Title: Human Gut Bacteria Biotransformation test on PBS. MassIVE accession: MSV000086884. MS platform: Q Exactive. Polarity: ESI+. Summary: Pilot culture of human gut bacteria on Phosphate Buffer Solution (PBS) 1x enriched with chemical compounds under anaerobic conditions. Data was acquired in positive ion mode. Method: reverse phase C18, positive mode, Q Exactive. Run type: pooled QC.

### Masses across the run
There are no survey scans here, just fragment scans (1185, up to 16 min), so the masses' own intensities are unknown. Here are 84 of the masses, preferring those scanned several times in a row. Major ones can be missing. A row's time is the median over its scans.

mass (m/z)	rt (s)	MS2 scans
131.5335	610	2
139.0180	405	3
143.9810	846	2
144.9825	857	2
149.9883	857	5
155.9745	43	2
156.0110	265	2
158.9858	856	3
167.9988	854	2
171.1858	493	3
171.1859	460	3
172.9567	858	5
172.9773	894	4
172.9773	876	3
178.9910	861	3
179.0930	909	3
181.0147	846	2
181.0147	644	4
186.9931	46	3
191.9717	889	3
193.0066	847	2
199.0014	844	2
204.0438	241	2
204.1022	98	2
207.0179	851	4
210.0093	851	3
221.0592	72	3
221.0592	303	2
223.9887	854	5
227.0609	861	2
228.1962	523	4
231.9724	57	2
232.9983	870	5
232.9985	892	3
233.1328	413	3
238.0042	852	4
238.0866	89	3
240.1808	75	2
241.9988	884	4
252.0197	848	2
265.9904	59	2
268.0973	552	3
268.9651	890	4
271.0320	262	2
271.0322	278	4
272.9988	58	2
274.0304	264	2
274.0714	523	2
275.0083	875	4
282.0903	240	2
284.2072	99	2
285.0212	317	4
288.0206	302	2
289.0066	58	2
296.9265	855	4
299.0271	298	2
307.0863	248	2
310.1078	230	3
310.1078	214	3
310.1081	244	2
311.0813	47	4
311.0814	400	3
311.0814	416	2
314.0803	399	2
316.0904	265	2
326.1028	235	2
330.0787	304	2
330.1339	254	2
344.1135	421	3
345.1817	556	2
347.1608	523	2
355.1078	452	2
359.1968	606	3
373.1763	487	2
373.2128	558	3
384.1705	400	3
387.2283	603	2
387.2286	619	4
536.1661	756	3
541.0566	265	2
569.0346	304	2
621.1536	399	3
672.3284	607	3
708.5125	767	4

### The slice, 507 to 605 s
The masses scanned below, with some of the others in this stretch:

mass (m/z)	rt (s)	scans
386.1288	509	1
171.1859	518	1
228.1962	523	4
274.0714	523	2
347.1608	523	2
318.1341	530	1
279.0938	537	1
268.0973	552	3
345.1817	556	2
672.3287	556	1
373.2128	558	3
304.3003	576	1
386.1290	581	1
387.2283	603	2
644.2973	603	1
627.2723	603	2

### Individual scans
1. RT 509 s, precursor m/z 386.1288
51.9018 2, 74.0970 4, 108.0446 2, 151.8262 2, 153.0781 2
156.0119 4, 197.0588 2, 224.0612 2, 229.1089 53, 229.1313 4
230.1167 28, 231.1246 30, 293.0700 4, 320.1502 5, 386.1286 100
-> Likely formula C18H19N5O3S ([M+H]+, ion C18H20N5O3S+).
Peak assignments:
  386.1286 C18H20N5O3S+ precursor
  320.1502 C18H18N5O+ (H2O2S lost)
  293.0700 C12H13N4O3S+ (C6H7N lost)
  231.1246 C12H15N4O+
  230.1167 C12H14N4O+•
  229.1089 C12H13N4O+
  156.0119 C6H6NO2S+
  153.0781 C6H9N4O+
  108.0446 C6H6NO+
  74.0970 C4H12N+
Candidates for C18H19N5O3S [M+H]+, with the chance of each:
  Nc1ccc(S(=O)(=O)Nc2nc3ccccc3nc2N2CCOCC2)cc1 (0.11)
  something else (0.89)

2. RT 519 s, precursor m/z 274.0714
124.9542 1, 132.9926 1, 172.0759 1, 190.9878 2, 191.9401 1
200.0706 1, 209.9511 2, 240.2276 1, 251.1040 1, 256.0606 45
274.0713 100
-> Ion formula C14H12NO5+; adduct and structure open.
Peak assignments:
  274.0713 C14H12NO5+ precursor
  256.0606 C14H10NO4+ (H2O lost)

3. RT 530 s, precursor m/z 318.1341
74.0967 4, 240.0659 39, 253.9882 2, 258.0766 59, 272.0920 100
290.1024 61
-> Likely formula C17H19NO5 ([M+H]+, ion C17H20NO5+).
Peak assignments:
  290.1024 C15H16NO5+ (C2H4 lost)
  272.0920 C15H14NO4+ (C2H6O lost)
  258.0766 C14H12NO4+ (C3H8O lost)
  240.0659 C14H10NO3+
  74.0967 C4H12N+

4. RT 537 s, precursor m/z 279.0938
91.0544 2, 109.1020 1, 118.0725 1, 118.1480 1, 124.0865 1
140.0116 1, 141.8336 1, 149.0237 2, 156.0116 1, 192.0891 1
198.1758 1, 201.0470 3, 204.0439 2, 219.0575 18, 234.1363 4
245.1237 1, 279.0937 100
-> Mass differences fit C6H6 to 201.0470. No confident formula. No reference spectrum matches.

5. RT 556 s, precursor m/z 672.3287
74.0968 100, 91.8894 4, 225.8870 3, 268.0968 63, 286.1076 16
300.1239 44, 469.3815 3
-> Formula candidates: C29H56NO12P2+ 0.24; C34H52NNaO9P+ 0.12. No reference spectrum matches.

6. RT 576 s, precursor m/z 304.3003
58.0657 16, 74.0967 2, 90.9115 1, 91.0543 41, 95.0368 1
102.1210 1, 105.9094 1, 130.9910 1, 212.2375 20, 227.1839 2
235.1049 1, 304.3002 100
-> Ion formula C21H38N+; adduct and structure open.
Peak assignments:
  304.3002 C21H38N+ precursor
  212.2375 C14H30N+ (C7H8 lost)
  91.0543 C7H7+
  58.0657 C3H8N+

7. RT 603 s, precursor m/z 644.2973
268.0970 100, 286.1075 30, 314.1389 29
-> Ion formula C36H42N3O8+; adduct and structure open. Another ion of the same compound would help confirm this.
Peak assignments:
  314.1389 C18H20NO4+
  286.1075 C16H16NO4+
  268.0970 C16H14NO3+

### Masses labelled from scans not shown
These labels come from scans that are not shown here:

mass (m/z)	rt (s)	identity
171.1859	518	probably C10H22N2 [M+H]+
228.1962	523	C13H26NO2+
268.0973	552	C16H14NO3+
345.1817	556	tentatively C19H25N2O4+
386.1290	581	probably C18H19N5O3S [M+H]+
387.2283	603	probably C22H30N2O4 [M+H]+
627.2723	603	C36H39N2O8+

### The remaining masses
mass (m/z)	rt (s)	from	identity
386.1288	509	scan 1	probably C18H19N5O3S [M+H]+
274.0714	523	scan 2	C14H12NO5+
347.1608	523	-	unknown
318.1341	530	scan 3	probably C17H19NO5 [M+H]+
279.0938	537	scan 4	unknown
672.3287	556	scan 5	unknown
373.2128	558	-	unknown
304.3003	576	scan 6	C21H38N+
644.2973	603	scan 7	probably C36H42N3O8+